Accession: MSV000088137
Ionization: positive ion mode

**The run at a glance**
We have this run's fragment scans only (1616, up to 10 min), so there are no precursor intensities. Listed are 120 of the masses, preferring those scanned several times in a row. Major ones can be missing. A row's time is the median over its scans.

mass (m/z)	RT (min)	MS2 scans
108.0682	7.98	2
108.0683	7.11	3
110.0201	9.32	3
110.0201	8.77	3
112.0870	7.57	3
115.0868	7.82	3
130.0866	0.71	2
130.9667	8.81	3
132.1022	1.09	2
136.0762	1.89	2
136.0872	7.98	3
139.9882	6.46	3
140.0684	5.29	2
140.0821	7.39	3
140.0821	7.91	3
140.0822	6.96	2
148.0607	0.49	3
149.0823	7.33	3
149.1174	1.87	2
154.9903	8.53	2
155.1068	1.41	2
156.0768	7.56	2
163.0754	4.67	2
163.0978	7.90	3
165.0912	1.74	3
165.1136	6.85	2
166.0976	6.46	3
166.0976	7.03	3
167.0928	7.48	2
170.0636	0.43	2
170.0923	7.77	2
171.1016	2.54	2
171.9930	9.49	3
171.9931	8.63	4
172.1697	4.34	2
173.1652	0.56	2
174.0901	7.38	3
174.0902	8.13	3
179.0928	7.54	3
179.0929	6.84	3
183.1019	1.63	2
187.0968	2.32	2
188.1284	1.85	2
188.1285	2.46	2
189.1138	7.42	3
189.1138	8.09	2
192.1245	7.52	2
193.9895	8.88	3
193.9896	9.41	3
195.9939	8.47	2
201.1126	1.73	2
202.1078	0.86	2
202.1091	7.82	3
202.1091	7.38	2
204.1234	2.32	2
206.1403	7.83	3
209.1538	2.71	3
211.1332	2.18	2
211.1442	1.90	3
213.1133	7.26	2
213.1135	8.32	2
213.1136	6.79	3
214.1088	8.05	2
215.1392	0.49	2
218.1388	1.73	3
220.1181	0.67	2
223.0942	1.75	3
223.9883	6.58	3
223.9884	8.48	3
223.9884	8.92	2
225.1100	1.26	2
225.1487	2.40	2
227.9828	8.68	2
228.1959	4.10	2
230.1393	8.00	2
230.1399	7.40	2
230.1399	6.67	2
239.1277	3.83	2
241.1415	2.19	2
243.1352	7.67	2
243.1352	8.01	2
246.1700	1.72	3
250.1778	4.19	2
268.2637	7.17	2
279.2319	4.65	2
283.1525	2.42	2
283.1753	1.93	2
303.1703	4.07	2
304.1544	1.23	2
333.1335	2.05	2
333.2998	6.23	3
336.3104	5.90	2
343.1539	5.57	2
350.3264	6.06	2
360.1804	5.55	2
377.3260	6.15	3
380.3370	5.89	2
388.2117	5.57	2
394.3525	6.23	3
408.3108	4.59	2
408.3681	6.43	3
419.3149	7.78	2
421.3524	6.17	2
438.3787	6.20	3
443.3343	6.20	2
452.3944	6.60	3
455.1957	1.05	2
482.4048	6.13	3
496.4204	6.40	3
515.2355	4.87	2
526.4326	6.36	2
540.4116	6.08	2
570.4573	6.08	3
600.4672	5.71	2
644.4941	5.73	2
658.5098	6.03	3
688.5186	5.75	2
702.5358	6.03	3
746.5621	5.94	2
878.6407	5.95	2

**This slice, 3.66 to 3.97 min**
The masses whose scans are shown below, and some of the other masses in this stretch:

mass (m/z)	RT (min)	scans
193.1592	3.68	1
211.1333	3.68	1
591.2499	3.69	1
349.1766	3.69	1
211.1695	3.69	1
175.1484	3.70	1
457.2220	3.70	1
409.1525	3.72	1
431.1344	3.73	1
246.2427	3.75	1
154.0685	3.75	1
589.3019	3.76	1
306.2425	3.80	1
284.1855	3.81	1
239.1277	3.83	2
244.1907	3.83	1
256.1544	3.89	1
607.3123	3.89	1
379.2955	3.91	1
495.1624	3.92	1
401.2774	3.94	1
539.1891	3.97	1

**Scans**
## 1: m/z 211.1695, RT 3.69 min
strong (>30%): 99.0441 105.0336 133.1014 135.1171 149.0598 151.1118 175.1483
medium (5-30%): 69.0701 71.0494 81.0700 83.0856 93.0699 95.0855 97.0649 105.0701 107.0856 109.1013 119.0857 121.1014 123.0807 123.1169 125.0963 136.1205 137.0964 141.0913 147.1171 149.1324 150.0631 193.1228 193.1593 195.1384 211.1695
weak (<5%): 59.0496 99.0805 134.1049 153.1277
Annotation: Likely formula C13H22O2 ([M+H]+, ion C13H23O2+). Confidence 0.99.
Fragment ions: 59.0496: C3H7O+; 69.0701: C5H9+; 71.0494: C4H7O+; 81.0700: C6H9+; 83.0856: C6H11+; 93.0699: C7H9+; 95.0855: C7H11+; 97.0649: C6H9O+; 99.0441: C5H7O2+; 99.0805: C6H11O+; 105.0701: C8H9+; 107.0856: C8H11+; 109.1013: C8H13+; 121.1014: C9H13+; 123.0807: C8H11O+; 123.1169: C9H15+; 125.0963: C8H13O+; 133.1014: C10H13+; 135.1171: C10H15+; 137.0964: C9H13O+; 141.0913: C8H13O2+; 147.1171: C11H15+; 149.1324: C11H17+; 151.1118: C10H15O+; 153.1277: C10H17O+; 175.1483: C13H19+; 193.1593: C13H21O+; 195.1384: C12H19O2+; 211.1695: C13H23O2+ (precursor)

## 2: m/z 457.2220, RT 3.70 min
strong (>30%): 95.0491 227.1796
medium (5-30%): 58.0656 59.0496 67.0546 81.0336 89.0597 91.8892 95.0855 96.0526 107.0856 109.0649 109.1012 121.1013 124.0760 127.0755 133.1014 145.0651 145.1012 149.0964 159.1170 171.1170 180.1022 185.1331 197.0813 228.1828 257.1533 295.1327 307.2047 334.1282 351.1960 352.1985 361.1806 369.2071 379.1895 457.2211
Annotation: Tentative composition C26H33O7+. Confidence 0.70.
Fragment ions: 59.0496: C3H7O+; 67.0546: C5H7+; 81.0336: C5H5O+; 95.0491: C6H7O+; 95.0855: C7H11+; 107.0856: C8H11+; 109.0649: C7H9O+; 109.1012: C8H13+; 121.1013: C9H13+; 127.0755: C7H11O2+; 133.1014: C10H13+; 145.0651: C10H9O+; 145.1012: C11H13+; 149.0964: C10H13O+; 159.1170: C12H15+; 171.1170: C13H15+; 185.1331: C14H17+; 197.0813: C10H13O4+; 227.1796: C17H23+; 257.1533: C17H21O2+; 295.1327: C19H19O3+; 351.1960: C23H27O3+; 361.1806: C24H25O3+; 369.2071: C23H29O4+; 379.1895: C24H27O4+; 457.2211: C26H33O7+ (precursor)

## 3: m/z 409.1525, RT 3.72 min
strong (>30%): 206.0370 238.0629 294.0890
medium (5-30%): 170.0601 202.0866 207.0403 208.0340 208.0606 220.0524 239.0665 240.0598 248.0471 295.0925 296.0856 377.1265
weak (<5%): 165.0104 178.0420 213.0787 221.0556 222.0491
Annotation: [M+H]+ of C20H25ClN2O5: amlodipine, CCOC(=O)C1=C(COCCN)NC(C)=C(C(=O)OC)C1c1ccccc1Cl. Confidence 0.99.
Structure candidates for C20H25ClN2O5 [M+H]+, most likely first: amlodipine, CCOC(=O)C1=C(COCCN)NC(C)=C(C(=O)OC)C1c1ccccc1Cl 99%; something else 1%
Fragment ions: 165.0104: C9H6ClO+; 170.0601: C11H8NO+; 202.0866: C12H12NO2+; 206.0370: C11H9ClNO+; 208.0606: C10H10NO4+; 213.0787: C10H14ClN2O+; 220.0524: C12H11ClNO+; 238.0629: C12H13ClNO2+; 248.0471: C13H11ClNO2+; 294.0890: C15H17ClNO3+; 377.1265: C19H22ClN2O4+

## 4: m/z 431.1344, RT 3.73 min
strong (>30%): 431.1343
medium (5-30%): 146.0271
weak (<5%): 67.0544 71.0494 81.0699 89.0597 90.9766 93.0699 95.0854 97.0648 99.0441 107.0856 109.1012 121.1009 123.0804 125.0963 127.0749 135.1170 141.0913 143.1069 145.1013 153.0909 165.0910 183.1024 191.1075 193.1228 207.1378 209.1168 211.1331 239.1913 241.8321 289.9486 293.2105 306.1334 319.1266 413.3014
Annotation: Elutes with scan 3, and the two masses fit one molecule, C20H25ClN2O5, as [M+H]+ there and [M+Na]+ here. The ion is then C20H25ClN2NaO5+.
Fragment ions: 67.0544: C5H7+; 71.0494: C4H7O+; 81.0699: C6H9+; 93.0699: C7H9+; 95.0854: C7H11+; 97.0648: C6H9O+; 99.0441: C5H7O2+; 107.0856: C8H11+; 109.1012: C8H13+; 121.1009: C9H13+; 123.0804: C8H11O+; 125.0963: C8H13O+; 127.0749: C7H11O2+; 135.1170: C10H15+; 141.0913: C8H13O2+; 143.1069: C8H15O2+; 145.1013: C11H13+; 153.0909: C9H13O2+; 165.0910: C10H13O2+; 183.1024: C10H15O3+; 191.1075: C12H15O2+; 193.1228: C12H17O2+; 207.1378: C13H19O2+; 209.1168: C12H17O3+; 211.1331: C12H19O3+; 306.1334: C16H20NO5+; 319.1266: C14H20N2NaO5+; 431.1343: C20H25ClN2NaO5+ (precursor)

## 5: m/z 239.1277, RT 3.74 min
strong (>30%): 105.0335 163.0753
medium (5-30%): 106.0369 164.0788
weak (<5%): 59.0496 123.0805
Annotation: Likely formula C13H18O4 ([M+H]+, ion C13H19O4+). Confidence 0.97.
Structure candidates for C13H18O4 [M+H]+, most likely first: 2-[2-(2-methoxyethoxy)ethoxy]-1-phenylethanone, COCCOCCOCC(=O)c1ccccc1 14%; 1-(2-hydroxypropoxy)propan-2-yl benzoate, CC(O)COCC(C)OC(=O)c1ccccc1 9%; something else 77%
Fragment ions: 105.0335: C7H5O+; 163.0753: C10H11O2+

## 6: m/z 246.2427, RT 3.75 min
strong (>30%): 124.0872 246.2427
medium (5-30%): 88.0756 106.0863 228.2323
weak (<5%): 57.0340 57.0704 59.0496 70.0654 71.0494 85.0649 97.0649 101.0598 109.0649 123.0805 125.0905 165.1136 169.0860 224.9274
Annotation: Ion formula C14H32NO2+; adduct and structure open. This scan alone may not settle the call.

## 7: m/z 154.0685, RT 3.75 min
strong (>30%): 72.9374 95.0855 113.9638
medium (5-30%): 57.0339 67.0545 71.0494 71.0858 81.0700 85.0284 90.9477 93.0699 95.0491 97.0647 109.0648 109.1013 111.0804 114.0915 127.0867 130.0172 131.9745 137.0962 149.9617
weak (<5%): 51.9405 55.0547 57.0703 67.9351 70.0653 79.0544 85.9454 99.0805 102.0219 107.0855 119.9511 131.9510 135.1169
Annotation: By mass alone: 95.0855 C7H11+, 93.0699 C7H9+, 81.0700 C6H9+, 67.0545 C5H7+.

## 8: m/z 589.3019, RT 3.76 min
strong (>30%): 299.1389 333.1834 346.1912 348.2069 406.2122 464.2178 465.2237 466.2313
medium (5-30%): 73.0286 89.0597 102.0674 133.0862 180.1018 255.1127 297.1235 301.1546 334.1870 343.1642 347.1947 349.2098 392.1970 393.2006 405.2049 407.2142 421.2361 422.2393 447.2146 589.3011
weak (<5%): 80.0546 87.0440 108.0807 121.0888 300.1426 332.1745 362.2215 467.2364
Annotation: Likely formula C33H40N4O6 ([M+H]+, ion C33H41N4O6+). Confidence 0.75. Class: Tetrapyrroles and derivatives.
Structure candidates for C33H40N4O6 [M+H]+, most likely first: CC=C1C(=CC2=NC(=Cc3[nH]c(CC4NC(=O)C(CC)=C4C)c(C)c3CCC(=O)O)C(CCC(=O)O)=C2C)NC(=O)C1C (in silico) 10%; something else 90%
Fragment ions: 73.0286: C3H5O2+; 87.0440: C4H7O2+; 180.1018: C10H14NO2+; 255.1127: C15H15N2O2+; 297.1235: C17H17N2O3+; 299.1389: C17H19N2O3+; 301.1546: C17H21N2O3+; 333.1834: C21H23N3O+•; 346.1912: C22H24N3O+; 348.2069: C22H26N3O+; 392.1970: C23H26N3O3+; 406.2122: C24H28N3O3+; 464.2178: C26H30N3O5+; 589.3011: C33H41N4O6+ (precursor)

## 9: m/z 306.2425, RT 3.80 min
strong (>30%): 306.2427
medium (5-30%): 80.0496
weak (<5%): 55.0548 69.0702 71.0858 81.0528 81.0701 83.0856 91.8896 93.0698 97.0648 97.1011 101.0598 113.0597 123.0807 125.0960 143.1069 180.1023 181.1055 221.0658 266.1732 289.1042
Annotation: Ion formula C19H32NO2+; adduct and structure open. Confidence 0.99.
Structure candidates for C19H32NO2 [M]+, most likely first: 14-pyridin-1-ium-1-yltetradecanoic acid, O=C(O)CCCCCCCCCCCCC[n+]1ccccc1 21%; something else 79%
Fragment ions: 55.0548: C4H7+; 69.0702: C5H9+; 71.0858: C5H11+; 80.0496: C5H6N+; 81.0701: C6H9+; 83.0856: C6H11+; 93.0698: C7H9+; 97.0648: C6H9O+; 97.1011: C7H13+; 180.1023: C10H14NO2+; 306.2427: C19H32NO2+ (precursor)

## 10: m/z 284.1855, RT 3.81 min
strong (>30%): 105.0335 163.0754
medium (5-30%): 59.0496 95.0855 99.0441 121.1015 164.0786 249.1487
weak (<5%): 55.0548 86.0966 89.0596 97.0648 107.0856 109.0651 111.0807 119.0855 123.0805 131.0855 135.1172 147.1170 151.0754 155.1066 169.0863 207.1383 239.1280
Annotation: Likely formula C15H22O4 ([M+NH4]+, ion C15H26NO4+). Some main peaks are unassigned, so the spectrum may be mixed.

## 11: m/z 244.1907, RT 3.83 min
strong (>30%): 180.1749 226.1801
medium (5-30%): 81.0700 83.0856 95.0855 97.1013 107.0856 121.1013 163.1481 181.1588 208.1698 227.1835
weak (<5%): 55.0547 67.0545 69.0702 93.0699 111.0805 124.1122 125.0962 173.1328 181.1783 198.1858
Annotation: Likely formula C13H25NO3 ([M+H]+, ion C13H26NO3+). Confidence 0.98.
Structure candidates for C13H25NO3 [M+H]+, most likely first: 13-amino-13-oxotridecanoic acid, NC(=O)CCCCCCCCCCCC(=O)O (in silico) 21%; something else 79%
Fragment ions: 69.0702: C5H9+; 81.0700: C6H9+; 83.0856: C6H11+; 93.0699: C7H9+; 95.0855: C7H11+; 97.1013: C7H13+; 107.0856: C8H11+; 121.1013: C9H13+; 125.0962: C8H13O+; 163.1481: C12H19+; 173.1328: C13H17+; 180.1749: C12H22N+; 181.1588: C12H21O+; 198.1858: C12H24NO+; 208.1698: C13H22NO+; 226.1801: C13H24NO2+

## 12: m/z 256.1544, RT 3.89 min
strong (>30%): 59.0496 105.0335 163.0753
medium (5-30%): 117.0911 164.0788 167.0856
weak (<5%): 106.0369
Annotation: Comes out with scan 5, and together they fit one molecule, C13H18O4, as [M+H]+ there and [M+NH4]+ here. The ion is then C13H22NO4+.
Fragment ions: 59.0496: C3H7O+; 105.0335: C7H5O+; 117.0911: C6H13O2+; 163.0753: C10H11O2+; 167.0856: C13H11+

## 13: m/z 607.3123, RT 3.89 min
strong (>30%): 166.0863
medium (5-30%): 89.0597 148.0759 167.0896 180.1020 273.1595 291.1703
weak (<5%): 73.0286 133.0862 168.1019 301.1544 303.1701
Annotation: Ion formula C33H43N4O7+; adduct and structure open. Confidence 0.97.
Fragment ions: 148.0759: C9H10NO+; 166.0863: C9H12NO2+; 168.1019: C9H14NO2+; 180.1020: C10H14NO2+; 273.1595: C16H21N2O2+; 291.1703: C16H23N2O3+; 303.1701: C17H23N2O3+

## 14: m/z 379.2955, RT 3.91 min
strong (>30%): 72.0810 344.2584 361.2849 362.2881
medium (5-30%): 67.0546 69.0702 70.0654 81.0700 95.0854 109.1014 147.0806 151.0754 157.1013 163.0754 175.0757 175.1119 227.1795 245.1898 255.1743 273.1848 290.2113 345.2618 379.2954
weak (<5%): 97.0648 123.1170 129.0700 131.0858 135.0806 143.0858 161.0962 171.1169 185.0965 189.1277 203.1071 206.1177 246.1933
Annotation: Likely formula C22H38N2O3 ([M+H]+, ion C22H39N2O3+). Confidence 0.89.
Fragment ions: 67.0546: C5H7+; 69.0702: C5H9+; 70.0654: C4H8N+; 72.0810: C4H10N+; 81.0700: C6H9+; 95.0854: C7H11+; 109.1014: C8H13+; 123.1170: C9H15+; 135.0806: C9H11O+; 147.0806: C10H11O+; 151.0754: C9H11O2+; 157.1013: C12H13+; 161.0962: C11H13O+; 163.0754: C10H11O2+; 171.1169: C13H15+; 175.0757: C11H11O2+; 175.1119: C12H15O+; 203.1071: C13H15O2+; 245.1898: C17H25O+; 290.2113: C18H28NO2+; 344.2584: C22H34NO2+; 361.2849: C22H37N2O2+; 379.2954: C22H39N2O3+ (precursor)

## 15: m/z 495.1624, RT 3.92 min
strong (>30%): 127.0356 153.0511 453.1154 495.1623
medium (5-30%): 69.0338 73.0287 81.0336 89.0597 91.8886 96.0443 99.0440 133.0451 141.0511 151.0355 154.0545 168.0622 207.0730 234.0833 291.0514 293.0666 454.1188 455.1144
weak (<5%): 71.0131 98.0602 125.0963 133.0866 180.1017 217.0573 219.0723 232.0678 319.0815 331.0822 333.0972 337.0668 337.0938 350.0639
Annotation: Likely formula C21H24F2N6O4S ([M+H]+, ion C21H25F2N6O4S+). Confidence 0.98.
Structure candidates for C21H24F2N6O4S [M+H]+, most likely first: CCCS(=O)c1nc(NC2CC2c2ccc(F)c(F)c2)c2nnn(C3CC(O)C(O)C3O)c2n1 (in silico) 19%; CCCSc1nc(NC2CC2c2ccc(F)c(F)c2)c2nnn(C3C(O)C(O)C(O)C3O)c2n1 6%; something else 75%
Fragment ions: 69.0338: C4H5O+; 73.0287: C3H5O2+; 81.0336: C5H5O+; 96.0443: C5H6NO+; 98.0602: C5H8NO+; 99.0440: C5H7O2+; 133.0451: C9H6F+; 168.0622: C9H8F2N+; 180.1017: C10H14NO2+; 207.0730: C11H9F2N2+; 291.0514: C13H9F2N4S+; 453.1154: C18H19F2N6O4S+; 495.1623: C21H25F2N6O4S+ (precursor)

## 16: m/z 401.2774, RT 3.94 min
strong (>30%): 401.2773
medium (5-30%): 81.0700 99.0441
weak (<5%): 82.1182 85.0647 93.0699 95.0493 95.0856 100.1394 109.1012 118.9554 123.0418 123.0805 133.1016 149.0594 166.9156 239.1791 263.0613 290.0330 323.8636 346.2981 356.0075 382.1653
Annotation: Appears at about the same time as scan 14, and together they fit one molecule, C22H38N2O3, as [M+H]+ there and [M+Na]+ here. So this ion is probably C22H38N2NaO3+.
Fragment ions: 81.0700: C6H9+; 85.0647: C5H9O+; 93.0699: C7H9+; 95.0493: C6H7O+; 95.0856: C7H11+; 99.0441: C5H7O2+; 109.1012: C8H13+; 123.0418: C5H8NaO2+; 123.0805: C8H11O+; 133.1016: C10H13+; 149.0594: C9H9O2+; 401.2773: C22H38N2NaO3+ (precursor)

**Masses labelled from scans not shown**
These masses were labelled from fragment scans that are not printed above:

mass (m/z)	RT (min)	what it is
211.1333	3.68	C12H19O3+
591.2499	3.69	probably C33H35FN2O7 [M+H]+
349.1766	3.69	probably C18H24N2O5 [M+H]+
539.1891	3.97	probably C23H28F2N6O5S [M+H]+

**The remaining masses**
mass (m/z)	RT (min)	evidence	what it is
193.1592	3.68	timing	probably [M+H-H2O]+ of the molecule that gives 211.1695 (C13H22O2)
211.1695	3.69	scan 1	probably C13H22O2 [M+H]+
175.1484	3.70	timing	probably [M+H-2H2O]+ of the molecule that gives 211.1695 (C13H22O2)
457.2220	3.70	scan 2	tentatively C26H33O7+
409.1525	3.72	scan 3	amlodipine, C20H25ClN2O5 [M+H]+
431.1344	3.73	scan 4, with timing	probably [M+Na]+ of the molecule that gives 409.1525 (amlodipine)
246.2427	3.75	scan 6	probably C14H32NO2+
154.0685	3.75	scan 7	unknown
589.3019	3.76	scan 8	probably C33H40N4O6 [M+H]+
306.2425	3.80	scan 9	C19H32NO2+
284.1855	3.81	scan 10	probably C15H22O4 [M+NH4]+ (the spectrum may be mixed)
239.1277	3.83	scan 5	probably C13H18O4 [M+H]+
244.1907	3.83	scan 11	probably C13H25NO3 [M+H]+
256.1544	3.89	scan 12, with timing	probably [M+NH4]+ of the molecule that gives 239.1277 (C13H18O4)
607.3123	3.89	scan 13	C33H43N4O7+
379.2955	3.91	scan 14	probably C22H38N2O3 [M+H]+
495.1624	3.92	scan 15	probably C21H24F2N6O4S [M+H]+
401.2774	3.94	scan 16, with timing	probably [M+Na]+ of the molecule that gives 379.2955 (C22H38N2O3)

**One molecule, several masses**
- At 3.69 min, 3 masses probably come from one molecule, C13H22O2: 211.1695 [M+H]+, 193.1592 [M+H-H2O]+ and 175.1484 [M+H-2H2O]+.
- At 3.72 min, 2 masses probably come from one molecule, amlodipine (C20H25ClN2O5): 409.1525 [M+H]+ and 431.1344 [M+Na]+.
- At 3.83 min, 2 masses probably come from one molecule, C13H18O4: 239.1277 [M+H]+ and 256.1544 [M+NH4]+.
- At 3.91 min, 2 masses probably come from one molecule, C22H38N2O3: 379.2955 [M+H]+ and 401.2774 [M+Na]+.